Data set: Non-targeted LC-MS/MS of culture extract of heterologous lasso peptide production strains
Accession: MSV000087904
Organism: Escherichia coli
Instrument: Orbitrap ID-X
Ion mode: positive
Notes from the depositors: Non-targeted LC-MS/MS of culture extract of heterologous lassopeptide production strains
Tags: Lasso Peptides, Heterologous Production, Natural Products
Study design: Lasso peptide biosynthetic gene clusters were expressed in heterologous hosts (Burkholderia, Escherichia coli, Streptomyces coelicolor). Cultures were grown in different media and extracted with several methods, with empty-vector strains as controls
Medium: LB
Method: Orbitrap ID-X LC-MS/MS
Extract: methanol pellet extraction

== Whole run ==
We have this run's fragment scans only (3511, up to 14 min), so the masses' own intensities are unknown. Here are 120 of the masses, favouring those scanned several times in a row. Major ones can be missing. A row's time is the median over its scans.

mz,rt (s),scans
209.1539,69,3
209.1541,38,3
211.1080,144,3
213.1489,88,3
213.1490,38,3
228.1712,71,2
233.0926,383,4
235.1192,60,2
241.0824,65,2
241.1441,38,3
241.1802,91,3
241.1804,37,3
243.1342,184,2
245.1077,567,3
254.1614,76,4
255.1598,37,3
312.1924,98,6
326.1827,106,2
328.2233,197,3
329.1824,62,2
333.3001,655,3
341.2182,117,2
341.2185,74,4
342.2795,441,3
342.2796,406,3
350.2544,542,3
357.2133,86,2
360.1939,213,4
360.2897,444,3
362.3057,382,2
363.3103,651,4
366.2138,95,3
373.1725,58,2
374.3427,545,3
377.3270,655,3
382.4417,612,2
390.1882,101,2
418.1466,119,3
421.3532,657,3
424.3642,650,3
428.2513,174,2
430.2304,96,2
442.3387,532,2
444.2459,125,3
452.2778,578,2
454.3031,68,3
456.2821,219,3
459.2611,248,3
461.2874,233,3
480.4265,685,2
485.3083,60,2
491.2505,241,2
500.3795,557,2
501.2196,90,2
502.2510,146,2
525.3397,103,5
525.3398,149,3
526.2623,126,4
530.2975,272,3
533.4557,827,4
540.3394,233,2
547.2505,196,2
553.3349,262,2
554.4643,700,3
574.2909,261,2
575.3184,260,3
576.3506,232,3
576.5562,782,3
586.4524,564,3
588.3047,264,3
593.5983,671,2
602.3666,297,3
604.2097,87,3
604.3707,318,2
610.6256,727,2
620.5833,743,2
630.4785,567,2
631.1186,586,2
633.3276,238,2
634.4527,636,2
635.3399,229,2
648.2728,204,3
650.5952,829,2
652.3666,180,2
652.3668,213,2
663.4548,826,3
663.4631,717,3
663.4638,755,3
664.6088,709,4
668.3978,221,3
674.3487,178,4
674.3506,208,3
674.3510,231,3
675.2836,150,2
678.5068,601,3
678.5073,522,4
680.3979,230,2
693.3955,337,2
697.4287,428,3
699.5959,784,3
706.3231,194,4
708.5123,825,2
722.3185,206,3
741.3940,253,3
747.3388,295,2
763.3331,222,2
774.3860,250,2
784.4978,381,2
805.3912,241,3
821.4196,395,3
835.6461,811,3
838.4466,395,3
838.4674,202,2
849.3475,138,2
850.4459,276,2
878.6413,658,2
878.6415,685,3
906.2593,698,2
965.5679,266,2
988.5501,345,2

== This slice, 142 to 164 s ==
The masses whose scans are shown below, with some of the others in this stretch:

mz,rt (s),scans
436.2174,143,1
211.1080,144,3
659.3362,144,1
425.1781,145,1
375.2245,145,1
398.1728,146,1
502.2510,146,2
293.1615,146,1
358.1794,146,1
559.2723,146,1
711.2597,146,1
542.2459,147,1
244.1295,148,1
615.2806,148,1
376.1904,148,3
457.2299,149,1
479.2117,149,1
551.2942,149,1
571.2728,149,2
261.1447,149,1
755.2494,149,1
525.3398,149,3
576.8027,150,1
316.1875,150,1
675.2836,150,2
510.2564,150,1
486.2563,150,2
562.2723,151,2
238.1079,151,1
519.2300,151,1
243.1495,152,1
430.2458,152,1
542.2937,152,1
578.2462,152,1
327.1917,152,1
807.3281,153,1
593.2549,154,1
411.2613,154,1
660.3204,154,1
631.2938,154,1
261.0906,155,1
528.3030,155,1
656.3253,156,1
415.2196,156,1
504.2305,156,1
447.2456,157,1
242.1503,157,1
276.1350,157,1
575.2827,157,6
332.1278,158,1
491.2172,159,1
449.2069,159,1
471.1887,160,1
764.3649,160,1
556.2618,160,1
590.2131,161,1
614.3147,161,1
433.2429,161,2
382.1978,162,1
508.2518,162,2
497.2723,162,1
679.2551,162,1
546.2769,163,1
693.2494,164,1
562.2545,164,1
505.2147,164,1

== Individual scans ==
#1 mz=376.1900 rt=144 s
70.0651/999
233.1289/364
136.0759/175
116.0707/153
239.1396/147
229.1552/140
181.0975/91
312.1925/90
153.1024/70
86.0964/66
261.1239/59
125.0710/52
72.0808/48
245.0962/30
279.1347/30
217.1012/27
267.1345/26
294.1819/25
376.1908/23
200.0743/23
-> Ion C16H30N3O5S+, likely [M+H]+ of C16H29N3O5S; structure open. (p = 0.72).
Peak formulas, by exact mass: 70.0651 C4H8N+; 72.0808 C4H10N+; 86.0964 C5H12N+; 116.0707 C5H10NO2+; 125.0710 C6H9N2O+; 136.0759 C8H10NO+; 153.1024 C8H13N2O+; 181.0975 C9H13N2O2+; 229.1552 C11H21N2O3+; 233.1289 C13H17N2O2+; 239.1396 C12H19N2O3+; 261.1239 C14H17N2O3+; 312.1925 C15H26N3O4+; 376.1908 precursor

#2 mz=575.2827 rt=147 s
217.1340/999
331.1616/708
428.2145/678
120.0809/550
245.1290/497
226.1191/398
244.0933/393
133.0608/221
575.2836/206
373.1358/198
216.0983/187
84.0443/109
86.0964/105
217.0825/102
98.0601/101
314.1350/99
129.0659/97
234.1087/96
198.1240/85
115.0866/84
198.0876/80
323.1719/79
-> Tentatively NC(=O)CCC(NC(=O)C1CCCN1C(=O)C1CCCN1C(=O)C(N)Cc1ccccc1)C(=O)NC(CO)C(=O)O or a related isomer (C27H38N6O8, [M+H]+). (p = 0.69). Class: Polypeptides. A better scan would help confirm this.
Peak formulas, by exact mass: 84.0443 C4H6NO+; 86.0964 C5H12N+; 98.0601 C5H8NO+; 115.0866 C5H11N2O+; 120.0809 C8H10N+; 129.0659 C5H9N2O2+; 133.0608 C4H9N2O3+; 198.0876 C8H12N3O3+; 198.1240 C9H16N3O2+; 216.0983 C8H14N3O4+; 217.1340 C13H17N2O+; 226.1191 C10H16N3O3+; 234.1087 C8H16N3O5+; 244.0933 C9H14N3O5+; 245.1290 C14H17N2O2+; 314.1350 C13H20N3O6+; 323.1719 C15H23N4O4+; 331.1616 C13H23N4O6+; 373.1358 C14H21N4O8+; 428.2145 C18H30N5O7+; 575.2836 precursor

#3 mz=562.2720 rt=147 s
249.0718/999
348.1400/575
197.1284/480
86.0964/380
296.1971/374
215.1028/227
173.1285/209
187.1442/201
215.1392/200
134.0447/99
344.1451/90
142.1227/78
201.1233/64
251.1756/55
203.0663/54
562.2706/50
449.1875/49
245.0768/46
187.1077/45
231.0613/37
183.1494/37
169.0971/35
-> Ion C23H40N5O11+, likely [M+H]+ of C23H39N5O11; structure open. (p = 0.89). Class: Carboxylic acids and derivatives. A better scan would help confirm this.
Peak formulas, by exact mass: 86.0964 C5H12N+; 134.0447 C4H8NO4+; 142.1227 C8H16NO+; 173.1285 C8H17N2O2+; 187.1077 C8H15N2O3+; 187.1442 C9H19N2O2+; 197.1284 C10H17N2O2+; 201.1233 C9H17N2O3+; 203.0663 C7H11N2O5+; 215.1028 C9H15N2O4+; 215.1392 C10H19N2O3+; 245.0768 C9H13N2O6+; 249.0718 C8H13N2O7+; 251.1756 C14H23N2O2+; 296.1971 C15H26N3O3+; 344.1451 C14H22N3O7+; 348.1400 C13H22N3O8+; 449.1875 C17H29N4O10+; 562.2706 precursor

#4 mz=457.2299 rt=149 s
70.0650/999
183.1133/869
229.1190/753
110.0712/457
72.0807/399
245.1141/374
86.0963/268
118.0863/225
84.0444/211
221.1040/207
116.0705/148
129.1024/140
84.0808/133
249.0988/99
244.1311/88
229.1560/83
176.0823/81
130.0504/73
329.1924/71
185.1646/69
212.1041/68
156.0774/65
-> Ion formula probably C20H33N4O8+. (p = 0.61).
Peak formulas, by exact mass: 70.0650 C4H8N+; 72.0807 C4H10N+; 84.0444 C4H6NO+; 84.0808 C5H10N+; 86.0963 C5H12N+; 110.0712 C5H8N3+; 116.0705 C5H10NO2+; 118.0863 C5H12NO2+; 129.1024 C6H13N2O+; 130.0504 C5H8NO3+; 156.0774 C6H10N3O2+; 176.0823 C9H10N3O+; 183.1133 C9H15N2O2+; 185.1646 C10H21N2O+; 221.1040 C10H13N4O2+; 229.1190 C10H17N2O4+; 245.1141 C10H17N2O5+; 249.0988 C11H13N4O3+; 329.1924 C12H29N2O8+

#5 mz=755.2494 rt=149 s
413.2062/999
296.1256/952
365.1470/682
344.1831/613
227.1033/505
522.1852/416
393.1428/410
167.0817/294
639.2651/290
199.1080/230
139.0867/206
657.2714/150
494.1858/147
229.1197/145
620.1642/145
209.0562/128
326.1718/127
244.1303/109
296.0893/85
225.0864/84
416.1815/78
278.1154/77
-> Precursor loses H3PO4 to 657.2714. Small ions: 167.0817 C8H11N2O2+, 139.0867 C7H11N2O+.

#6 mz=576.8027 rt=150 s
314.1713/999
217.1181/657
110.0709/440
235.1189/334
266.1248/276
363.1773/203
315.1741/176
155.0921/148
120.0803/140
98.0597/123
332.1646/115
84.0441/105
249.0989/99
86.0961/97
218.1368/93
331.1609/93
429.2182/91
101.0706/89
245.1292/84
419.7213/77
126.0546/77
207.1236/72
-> Small ions: 155.0921 C6H11N4O+, 120.0803 C8H10N+, 110.0709 C5H8N3+, 101.0706 C4H9N2O+, 86.0961 C5H12N+, 84.0441 C4H6NO+. Commonly read as 110.0709 (histidine immonium), though other structures fit.

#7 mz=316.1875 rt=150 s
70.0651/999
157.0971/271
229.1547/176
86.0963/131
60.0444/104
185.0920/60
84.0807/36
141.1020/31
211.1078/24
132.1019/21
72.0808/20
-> Tentatively Ser-Pro-Ile, CCC(C)C(NC(=O)C1CCCN1C(=O)C(N)CO)C(=O)O or a related isomer (C14H25N3O5, [M+H]+). (p = 0.56).
Peak formulas, by exact mass: 60.0444 C2H6NO+; 70.0651 C4H8N+; 86.0963 C5H12N+; 157.0971 C7H13N2O2+; 185.0920 C8H13N2O3+; 229.1547 C11H21N2O3+

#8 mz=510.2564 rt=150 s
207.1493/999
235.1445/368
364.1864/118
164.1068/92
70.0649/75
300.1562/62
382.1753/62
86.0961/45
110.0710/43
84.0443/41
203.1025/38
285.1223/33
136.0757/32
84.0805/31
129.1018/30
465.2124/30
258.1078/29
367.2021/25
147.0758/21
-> Ion formula probably C23H36N5O8+. Another ion of the same compound would help confirm this. (p = 0.59).
Peak formulas, by exact mass: 70.0649 C4H8N+; 84.0443 C4H6NO+; 86.0961 C5H12N+; 110.0710 C5H8N3+; 164.1068 C10H14NO+; 207.1493 C12H19N2O+; 235.1445 C13H19N2O2+; 364.1864 C18H26N3O5+; 382.1753 C21H24N3O4+

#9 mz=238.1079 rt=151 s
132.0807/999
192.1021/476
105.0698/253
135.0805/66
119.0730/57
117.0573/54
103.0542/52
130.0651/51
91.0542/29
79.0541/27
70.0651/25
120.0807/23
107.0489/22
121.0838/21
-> Tentatively 2-[(2-methoxyacetyl)amino]-3-phenylpropanoic acid, COCC(=O)NC(Cc1ccccc1)C(=O)O or a related isomer (C12H15NO4, [M+H]+). (p = 0.51). Class: Carboxylic acids and derivatives.
Candidates for C12H15NO4 [M+H]+, with the chance of each: 2-[(2-methoxyacetyl)amino]-3-phenylpropanoic acid, COCC(=O)NC(Cc1ccccc1)C(=O)O, p=28%; N-lactoyl-phenylalanine, CC(O)C(=O)NC(Cc1ccccc1)C(=O)O, p=5%; none of these, p=67%
Peak formulas, by exact mass: 103.0542 C8H7+; 105.0698 C8H9+; 130.0651 C9H8N+; 132.0807 C9H10N+; 135.0805 C9H11O+; 192.1021 C11H14NO2+

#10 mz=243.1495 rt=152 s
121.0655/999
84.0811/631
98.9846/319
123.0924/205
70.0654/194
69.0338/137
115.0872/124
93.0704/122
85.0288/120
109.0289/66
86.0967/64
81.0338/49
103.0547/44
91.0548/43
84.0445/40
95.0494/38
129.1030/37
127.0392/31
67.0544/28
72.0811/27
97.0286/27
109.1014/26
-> Ion C15H19N2O+, likely [M+H]+ of C15H18N2O; structure open. (p = 0.83).
Peak formulas, by exact mass: 69.0338 C4H5O+; 70.0654 C4H8N+; 81.0338 C5H5O+; 84.0811 C5H10N+; 86.0967 C5H12N+; 91.0548 C7H7+; 93.0704 C7H9+; 103.0547 C8H7+; 115.0872 C5H11N2O+; 121.0655 C8H9O+; 123.0924 C7H11N2+

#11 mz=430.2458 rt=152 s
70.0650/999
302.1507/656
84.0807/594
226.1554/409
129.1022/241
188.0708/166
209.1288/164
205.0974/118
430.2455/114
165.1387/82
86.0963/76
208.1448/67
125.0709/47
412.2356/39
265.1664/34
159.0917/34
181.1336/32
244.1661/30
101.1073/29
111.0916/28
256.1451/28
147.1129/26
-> [M+H]+ of C22H31N5O4; probably NCCCCC(N)C(=O)N1CCCC1C(=O)NC(Cc1c[nH]c2ccccc12)C(=O)O or a near isomer. (p = 0.75). Class: Carboxylic acids and derivatives.
Peak formulas, by exact mass: 70.0650 C4H8N+; 84.0807 C5H10N+; 86.0963 C5H12N+; 125.0709 C6H9N2O+; 129.1022 C6H13N2O+; 165.1387 C10H17N2+; 188.0708 C11H10NO2+; 205.0974 C11H13N2O2+; 208.1448 C11H18N3O+; 209.1288 C11H17N2O2+; 226.1554 C11H20N3O2+; 302.1507 C16H20N3O3+; 430.2455 precursor

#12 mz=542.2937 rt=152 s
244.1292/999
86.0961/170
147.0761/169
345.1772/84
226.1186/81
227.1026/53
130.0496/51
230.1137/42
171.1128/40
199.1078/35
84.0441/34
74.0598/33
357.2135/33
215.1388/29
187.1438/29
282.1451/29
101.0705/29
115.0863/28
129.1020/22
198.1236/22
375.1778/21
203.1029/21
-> Ion formula probably C23H40N7O8+. (p = 0.65).
Peak formulas, by exact mass: 86.0961 C5H12N+; 130.0496 C5H8NO3+; 147.0761 C5H11N2O3+; 171.1128 C8H15N2O2+; 226.1186 C10H16N3O3+; 227.1026 C10H15N2O4+; 230.1137 C9H16N3O4+; 244.1292 C10H18N3O4+; 345.1772 C14H25N4O6+

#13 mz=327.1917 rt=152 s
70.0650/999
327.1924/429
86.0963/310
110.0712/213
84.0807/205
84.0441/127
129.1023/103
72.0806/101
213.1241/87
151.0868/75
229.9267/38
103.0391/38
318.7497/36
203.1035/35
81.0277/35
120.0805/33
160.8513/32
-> Ion formula probably C16H27N2O5+. (p = 0.60).
Peak formulas, by exact mass: 70.0650 C4H8N+; 72.0806 C4H10N+; 84.0441 C4H6NO+; 84.0807 C5H10N+; 86.0963 C5H12N+; 129.1023 C6H13N2O+; 151.0868 C8H11N2O+; 213.1241 C10H17N2O3+; 327.1924 precursor

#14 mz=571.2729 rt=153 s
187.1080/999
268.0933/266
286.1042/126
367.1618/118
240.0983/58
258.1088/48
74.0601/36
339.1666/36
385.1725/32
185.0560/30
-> Ion C24H39N6O10+, likely [M+H]+ of C24H38N6O10; structure open. (p = 0.83).
Peak formulas, by exact mass: 187.1080 C8H15N2O3+; 240.0983 C10H14N3O4+; 258.1088 C10H16N3O5+; 268.0933 C11H14N3O5+; 286.1042 C11H16N3O6+; 367.1618 C16H23N4O6+

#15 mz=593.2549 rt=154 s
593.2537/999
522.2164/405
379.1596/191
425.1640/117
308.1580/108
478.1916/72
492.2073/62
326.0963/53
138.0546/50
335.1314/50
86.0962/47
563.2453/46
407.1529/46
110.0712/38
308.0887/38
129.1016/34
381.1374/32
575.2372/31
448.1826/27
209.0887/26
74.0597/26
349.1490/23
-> Appears at about the same time as scan 14, and together they fit one molecule, C24H38N6O10, as [M+H]+ there and [M+Na]+ here. The ion is then C24H38N6NaO10+.
Peak formulas, by exact mass: 74.0597 C3H8NO+; 86.0962 C5H12N+; 110.0712 C5H8N3+; 129.1016 C6H13N2O+; 138.0546 C7H8NO2+; 308.1580 C13H23N3NaO4+; 326.0963 C11H17N3NaO7+; 522.2164 C21H33N5NaO9+; 563.2453 C23H36N6NaO9+; 593.2537 precursor

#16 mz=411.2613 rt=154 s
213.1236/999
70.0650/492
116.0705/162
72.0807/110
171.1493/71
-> [M+H]+ of C20H34N4O5; probably CC(C)C(N)C(=O)NC(C(=O)N1CCCC1C(=O)N1CCCC1C(=O)O)C(C)C or a near isomer. (p = 0.76). Class: Polypeptides.
Peak formulas, by exact mass: 70.0650 C4H8N+; 72.0807 C4H10N+; 116.0705 C5H10NO2+; 171.1493 C9H19N2O+; 213.1236 C10H17N2O3+

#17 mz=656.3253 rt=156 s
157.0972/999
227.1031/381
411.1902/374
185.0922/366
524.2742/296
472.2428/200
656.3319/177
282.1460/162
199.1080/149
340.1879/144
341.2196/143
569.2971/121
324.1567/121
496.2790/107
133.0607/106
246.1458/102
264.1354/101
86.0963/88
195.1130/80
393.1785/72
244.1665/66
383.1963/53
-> Tentatively CCC(C)C(NC(=O)C(CCC(=O)O)NC(=O)C1CCCN1C(=O)C1CCCN1C(=O)C(N)CO)C(=O)NC(CC(N)=O)C(=O)O or a related isomer (C28H45N7O11, [M+H]+). (p = 0.51). Class: Polypeptides.
Candidates for C28H45N7O11 [M+H]+, with the chance of each: CCC(C)C(NC(=O)C(CCC(=O)O)NC(=O)C1CCCN1C(=O)C1CCCN1C(=O)C(N)CO)C(=O)NC(CC(N)=O)C(=O)O, p=28%; none of these, p=72%
Peak formulas, by exact mass: 86.0963 C5H12N+; 133.0607 C4H9N2O3+; 157.0972 C7H13N2O2+; 185.0922 C8H13N2O3+; 195.1130 C10H15N2O2+; 199.1080 C9H15N2O3+; 246.1458 C11H16N7+; 264.1354 C15H20O4+•; 282.1460 C14H16N7+; 324.1567 C16H18N7O+; 383.1963 C22H27N2O4+; 411.1902 C20H29NO8+•; 472.2428 C25H34N3O6+; 656.3319 precursor

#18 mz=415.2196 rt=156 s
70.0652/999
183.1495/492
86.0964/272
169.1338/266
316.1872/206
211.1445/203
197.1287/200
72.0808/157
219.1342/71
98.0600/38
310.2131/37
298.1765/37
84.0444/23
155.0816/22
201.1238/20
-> Ion C18H31N4O7+, likely [M+H]+ of C18H30N4O7; structure open. (p = 0.88).
Peak formulas, by exact mass: 70.0652 C4H8N+; 72.0808 C4H10N+; 86.0964 C5H12N+; 169.1338 C9H17N2O+; 183.1495 C10H19N2O+; 197.1287 C10H17N2O2+; 211.1445 C11H19N2O2+; 219.1342 C9H19N2O4+; 316.1872 C14H26N3O5+

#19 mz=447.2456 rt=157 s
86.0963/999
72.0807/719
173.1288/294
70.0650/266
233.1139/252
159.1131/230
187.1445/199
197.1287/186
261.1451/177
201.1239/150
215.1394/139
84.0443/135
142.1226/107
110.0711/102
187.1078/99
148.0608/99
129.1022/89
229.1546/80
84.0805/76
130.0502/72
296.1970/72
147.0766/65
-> Ion C19H35N4O8+, likely [M+H]+ of C19H34N4O8; structure open. (p = 0.79).
Peak formulas, by exact mass: 70.0650 C4H8N+; 72.0807 C4H10N+; 84.0443 C4H6NO+; 84.0805 C5H10N+; 86.0963 C5H12N+; 110.0711 C5H8N3+; 129.1022 C6H13N2O+; 130.0502 C5H8NO3+; 142.1226 C8H16NO+; 147.0766 C5H11N2O3+; 148.0608 C5H10NO4+; 159.1131 C7H15N2O2+; 173.1288 C8H17N2O2+; 187.1078 C8H15N2O3+; 187.1445 C9H19N2O2+; 197.1287 C10H17N2O2+; 201.1239 C9H17N2O3+; 215.1394 C10H19N2O3+; 229.1546 C11H21N2O3+; 233.1139 C9H17N2O5+; 261.1451 C11H21N2O5+; 296.1970 C15H26N3O3+

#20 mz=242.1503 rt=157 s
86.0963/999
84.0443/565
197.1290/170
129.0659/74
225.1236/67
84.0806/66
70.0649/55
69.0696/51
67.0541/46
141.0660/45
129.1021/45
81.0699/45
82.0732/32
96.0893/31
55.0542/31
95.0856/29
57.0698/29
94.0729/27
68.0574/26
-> Tentatively CC(C)CC1NC(=O)C(CCC(N)=O)NC1=O or a related isomer (C11H19N3O3, [M+H]+). (p = 0.61). Class: Carboxylic acids and derivatives.
Peak formulas, by exact mass: 67.0541 C5H7+; 69.0696 C5H9+; 70.0649 C4H8N+; 81.0699 C6H9+; 84.0443 C4H6NO+; 84.0806 C5H10N+; 86.0963 C5H12N+; 129.0659 C5H9N2O2+; 129.1021 C6H13N2O+; 141.0660 C6H9N2O2+; 197.1290 C10H17N2O2+; 225.1236 C11H17N2O3+

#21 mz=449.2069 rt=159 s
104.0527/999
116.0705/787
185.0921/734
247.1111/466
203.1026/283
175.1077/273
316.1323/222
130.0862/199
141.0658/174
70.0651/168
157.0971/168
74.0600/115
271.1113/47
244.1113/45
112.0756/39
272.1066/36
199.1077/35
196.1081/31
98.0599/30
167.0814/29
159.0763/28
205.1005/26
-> Tentatively CSCCC(NC(=O)C(NC(=O)C(N)C(C)O)C(C)O)C(=O)N1CCCC1C(=O)O or a related isomer (C18H32N4O7S, [M+H]+). (p = 0.56). Class: Carboxylic acids and derivatives.
Peak formulas, by exact mass: 70.0651 C4H8N+; 74.0600 C3H8NO+; 104.0527 C4H10NS+; 116.0705 C5H10NO2+; 130.0862 C6H12NO2+; 141.0658 C6H9N2O2+; 157.0971 C7H13N2O2+; 175.1077 C7H15N2O3+; 185.0921 C8H13N2O3+; 203.1026 C8H15N2O4+; 247.1111 C10H19N2O3S+; 271.1113 C12H19N2O3S+; 316.1323 C13H22N3O4S+

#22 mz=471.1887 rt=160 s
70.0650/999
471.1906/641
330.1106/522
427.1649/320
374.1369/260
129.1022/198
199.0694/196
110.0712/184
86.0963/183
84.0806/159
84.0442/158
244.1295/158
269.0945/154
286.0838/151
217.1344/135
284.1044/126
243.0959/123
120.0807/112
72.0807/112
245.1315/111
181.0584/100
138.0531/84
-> Elutes with scan 21, and together they fit one molecule, C18H32N4O7S, as [M+H]+ there and [M+Na]+ here. Going by this scan only: Small ions: 129.1022 C6H13N2O+, 120.0807 C8H10N+, 110.0712 C5H8N3+, 86.0963 C5H12N+, 84.0806 C5H10N+, 84.0442 C4H6NO+, 72.0807 C4H10N+, 70.0650 C4H8N+. Commonly read as 110.0712 (histidine immonium), 86.0963 (leucine or isoleucine immonium), 84.0806 (lysine or pipecolate immonium), though other structures fit.

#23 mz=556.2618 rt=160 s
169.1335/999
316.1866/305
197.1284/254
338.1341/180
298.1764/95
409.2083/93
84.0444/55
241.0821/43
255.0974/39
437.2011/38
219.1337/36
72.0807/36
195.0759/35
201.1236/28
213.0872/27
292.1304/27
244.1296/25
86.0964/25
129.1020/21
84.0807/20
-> Ion C24H38N5O10+, likely [M+H]+ of C24H37N5O10; structure open. (p = 0.89). Class: Polypeptides.
Peak formulas, by exact mass: 84.0444 C4H6NO+; 169.1335 C9H17N2O+; 197.1284 C10H17N2O2+; 241.0821 C10H13N2O5+; 298.1764 C14H24N3O4+; 316.1866 C14H26N3O5+; 338.1341 C15H20N3O6+

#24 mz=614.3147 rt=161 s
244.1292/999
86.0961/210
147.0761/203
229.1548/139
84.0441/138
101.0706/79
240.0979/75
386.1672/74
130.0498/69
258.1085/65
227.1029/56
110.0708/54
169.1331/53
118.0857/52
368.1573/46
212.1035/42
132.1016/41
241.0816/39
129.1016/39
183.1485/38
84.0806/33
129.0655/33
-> Ion C26H44N7O10+, likely [M+H]+ of C26H43N7O10; structure open. A better scan would help confirm this. (p = 0.79).
Peak formulas, by exact mass: 84.0441 C4H6NO+; 86.0961 C5H12N+; 101.0706 C4H9N2O+; 110.0708 C5H8N3+; 118.0857 C5H12NO2+; 130.0498 C5H8NO3+; 132.1016 C6H14NO2+; 147.0761 C5H11N2O3+; 169.1331 C9H17N2O+; 212.1035 C9H14N3O3+; 229.1548 C11H21N2O3+; 240.0979 C10H14N3O4+; 244.1292 C10H18N3O4+; 258.1085 C10H16N3O5+; 368.1573 C15H22N5O6+; 386.1672 C15H24N5O7+

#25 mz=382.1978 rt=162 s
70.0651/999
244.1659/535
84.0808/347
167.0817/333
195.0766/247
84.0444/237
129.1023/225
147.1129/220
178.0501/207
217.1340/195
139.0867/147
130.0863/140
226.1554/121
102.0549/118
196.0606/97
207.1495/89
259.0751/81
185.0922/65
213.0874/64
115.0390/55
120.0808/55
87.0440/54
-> Ion formula probably C18H28N3O6+. Another ion of the same compound would help confirm this. (p = 0.56).
Peak formulas, by exact mass: 70.0651 C4H8N+; 84.0444 C4H6NO+; 84.0808 C5H10N+; 87.0440 C4H7O2+; 102.0549 C4H8NO2+; 115.0390 C5H7O3+; 120.0808 C8H10N+; 129.1023 C6H13N2O+; 130.0863 C6H12NO2+; 139.0867 C7H11N2O+; 147.1129 C6H15N2O2+; 167.0817 C8H11N2O2+; 178.0501 C9H8NO3+; 185.0922 C8H13N2O3+; 195.0766 C9H11N2O3+; 196.0606 C9H10NO4+; 207.1495 C12H19N2O+; 213.0874 C9H13N2O4+; 217.1340 C13H17N2O+; 226.1554 C11H20N3O2+; 244.1659 C11H22N3O3+

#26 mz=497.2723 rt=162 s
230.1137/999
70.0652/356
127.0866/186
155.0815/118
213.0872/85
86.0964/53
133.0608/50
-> Tentatively CCC(C)C(NC(=O)C1CCCN1C(=O)CN)C(=O)N1CCCC1C(=O)NC(CC(N)=O)C(=O)O or a related isomer (C22H36N6O7, [M+H]+). (p = 0.52). Class: Polypeptides.
Candidates for C22H36N6O7 [M+H]+, with the chance of each: CCC(C)C(NC(=O)C1CCCN1C(=O)CN)C(=O)N1CCCC1C(=O)NC(CC(N)=O)C(=O)O, p=20%; CC(C)CC(NC(=O)C1CCCN1C(=O)CN)C(=O)N1CCCC1C(=O)NC(CC(N)=O)C(=O)O (in silico), p=6%; none of these, p=74%
Peak formulas, by exact mass: 70.0652 C4H8N+; 86.0964 C5H12N+; 127.0866 C6H11N2O+; 133.0608 C4H9N2O3+; 155.0815 C7H11N2O2+; 213.0872 C9H13N2O4+; 230.1137 C9H16N3O4+

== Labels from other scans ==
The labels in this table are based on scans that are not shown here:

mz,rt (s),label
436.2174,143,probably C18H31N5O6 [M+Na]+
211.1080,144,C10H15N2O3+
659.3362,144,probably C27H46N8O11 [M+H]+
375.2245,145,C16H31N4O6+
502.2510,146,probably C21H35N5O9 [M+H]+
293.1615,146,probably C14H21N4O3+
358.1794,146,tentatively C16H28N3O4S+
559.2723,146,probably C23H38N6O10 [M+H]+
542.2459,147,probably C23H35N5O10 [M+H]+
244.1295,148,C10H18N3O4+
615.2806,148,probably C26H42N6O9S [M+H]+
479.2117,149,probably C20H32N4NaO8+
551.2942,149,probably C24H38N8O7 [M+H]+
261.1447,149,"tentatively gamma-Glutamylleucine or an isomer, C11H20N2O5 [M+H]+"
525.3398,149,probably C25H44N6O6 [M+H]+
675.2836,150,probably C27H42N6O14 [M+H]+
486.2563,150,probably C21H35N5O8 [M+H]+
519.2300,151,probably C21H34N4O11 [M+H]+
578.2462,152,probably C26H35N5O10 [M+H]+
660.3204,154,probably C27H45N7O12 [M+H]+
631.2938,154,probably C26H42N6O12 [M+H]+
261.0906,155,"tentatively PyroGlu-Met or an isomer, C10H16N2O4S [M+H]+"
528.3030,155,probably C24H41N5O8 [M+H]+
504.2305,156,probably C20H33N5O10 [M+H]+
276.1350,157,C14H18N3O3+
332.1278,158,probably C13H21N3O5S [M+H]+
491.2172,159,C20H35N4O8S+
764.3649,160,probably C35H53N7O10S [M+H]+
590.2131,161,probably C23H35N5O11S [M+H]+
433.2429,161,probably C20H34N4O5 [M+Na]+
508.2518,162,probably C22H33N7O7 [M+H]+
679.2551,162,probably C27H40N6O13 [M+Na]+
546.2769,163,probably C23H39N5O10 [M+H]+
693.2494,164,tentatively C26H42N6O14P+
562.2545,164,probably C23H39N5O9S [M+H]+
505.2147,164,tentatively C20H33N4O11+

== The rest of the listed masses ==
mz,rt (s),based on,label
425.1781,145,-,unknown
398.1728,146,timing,probably [M+Na]+ of the molecule that gives 376.1904 (C16H29N3O5S)
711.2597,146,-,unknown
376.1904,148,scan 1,probably C16H29N3O5S [M+H]+
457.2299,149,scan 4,tentatively C20H33N4O8+
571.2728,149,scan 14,probably C24H38N6O10 [M+H]+
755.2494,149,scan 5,unknown
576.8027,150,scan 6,unknown
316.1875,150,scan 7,"tentatively Ser-Pro-Ile or an isomer, C14H25N3O5 [M+H]+"
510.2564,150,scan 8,tentatively C23H36N5O8+
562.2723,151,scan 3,probably C23H39N5O11 [M+H]+
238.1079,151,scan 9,"tentatively 2-[(2-methoxyacetyl)amino]-3-phenylpropanoic acid or an isomer, C12H15NO4 [M+H]+"
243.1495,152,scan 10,probably C15H18N2O [M+H]+
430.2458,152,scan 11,"likely NCCCCC(N)C(=O)N1CCCC1C(=O)NC(Cc1c[nH]c2ccccc12)C(=O)O or an isomer, C22H31N5O4 [M+H]+"
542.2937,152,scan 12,tentatively C23H40N7O8+
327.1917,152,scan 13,tentatively C16H27N2O5+
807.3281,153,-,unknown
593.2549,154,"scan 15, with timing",probably [M+Na]+ of the molecule that gives 571.2728 (C24H38N6O10)
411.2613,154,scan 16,"likely CC(C)C(N)C(=O)NC(C(=O)N1CCCC1C(=O)N1CCCC1C(=O)O)C(C)C or an isomer, C20H34N4O5 [M+H]+"
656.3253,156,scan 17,"tentatively CCC(C)C(NC(=O)C(CCC(=O)O)NC(=O)C1CCCN1C(=O)C1CCCN1C(=O)C(N)CO)C(=O)NC(CC(N)=O)C(=O)O or an isomer, C28H45N7O11 [M+H]+"
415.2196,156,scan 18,probably C18H30N4O7 [M+H]+
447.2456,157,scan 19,probably C19H34N4O8 [M+H]+
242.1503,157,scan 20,"tentatively CC(C)CC1NC(=O)C(CCC(N)=O)NC1=O or an isomer, C11H19N3O3 [M+H]+"
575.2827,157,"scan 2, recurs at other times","tentatively NC(=O)CCC(NC(=O)C1CCCN1C(=O)C1CCCN1C(=O)C(N)Cc1ccccc1)C(=O)NC(CO)C(=O)O or an isomer, C27H38N6O8 [M+H]+ (perhaps background, or a peak's tail)"
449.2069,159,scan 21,"tentatively CSCCC(NC(=O)C(NC(=O)C(N)C(C)O)C(C)O)C(=O)N1CCCC1C(=O)O or an isomer, C18H32N4O7S [M+H]+"
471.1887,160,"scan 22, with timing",probably [M+Na]+ of the molecule that gives 449.2069 (C18H32N4O7S)
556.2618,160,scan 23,probably C24H37N5O10 [M+H]+
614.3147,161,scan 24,probably C26H43N7O10 [M+H]+
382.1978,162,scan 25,tentatively C18H28N3O6+
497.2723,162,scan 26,"tentatively CCC(C)C(NC(=O)C1CCCN1C(=O)CN)C(=O)N1CCCC1C(=O)NC(CC(N)=O)C(=O)O or an isomer, C22H36N6O7 [M+H]+"

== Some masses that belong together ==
- At 148 s, 2 masses probably come from one molecule, C16H29N3O5S: 376.1904 [M+H]+ and 398.1728 [M+Na]+.
- At 149 s, 2 masses probably come from one molecule, C24H38N6O10: 571.2728 [M+H]+ and 593.2549 [M+Na]+.
- At 159 s, 2 masses probably come from one molecule, tentatively CSCCC(NC(=O)C(NC(=O)C(N)C(C)O)C(C)O)C(=O)N1CCCC1C(=O)O or an isomer (C18H32N4O7S): 449.2069 [M+H]+ and 471.1887 [M+Na]+.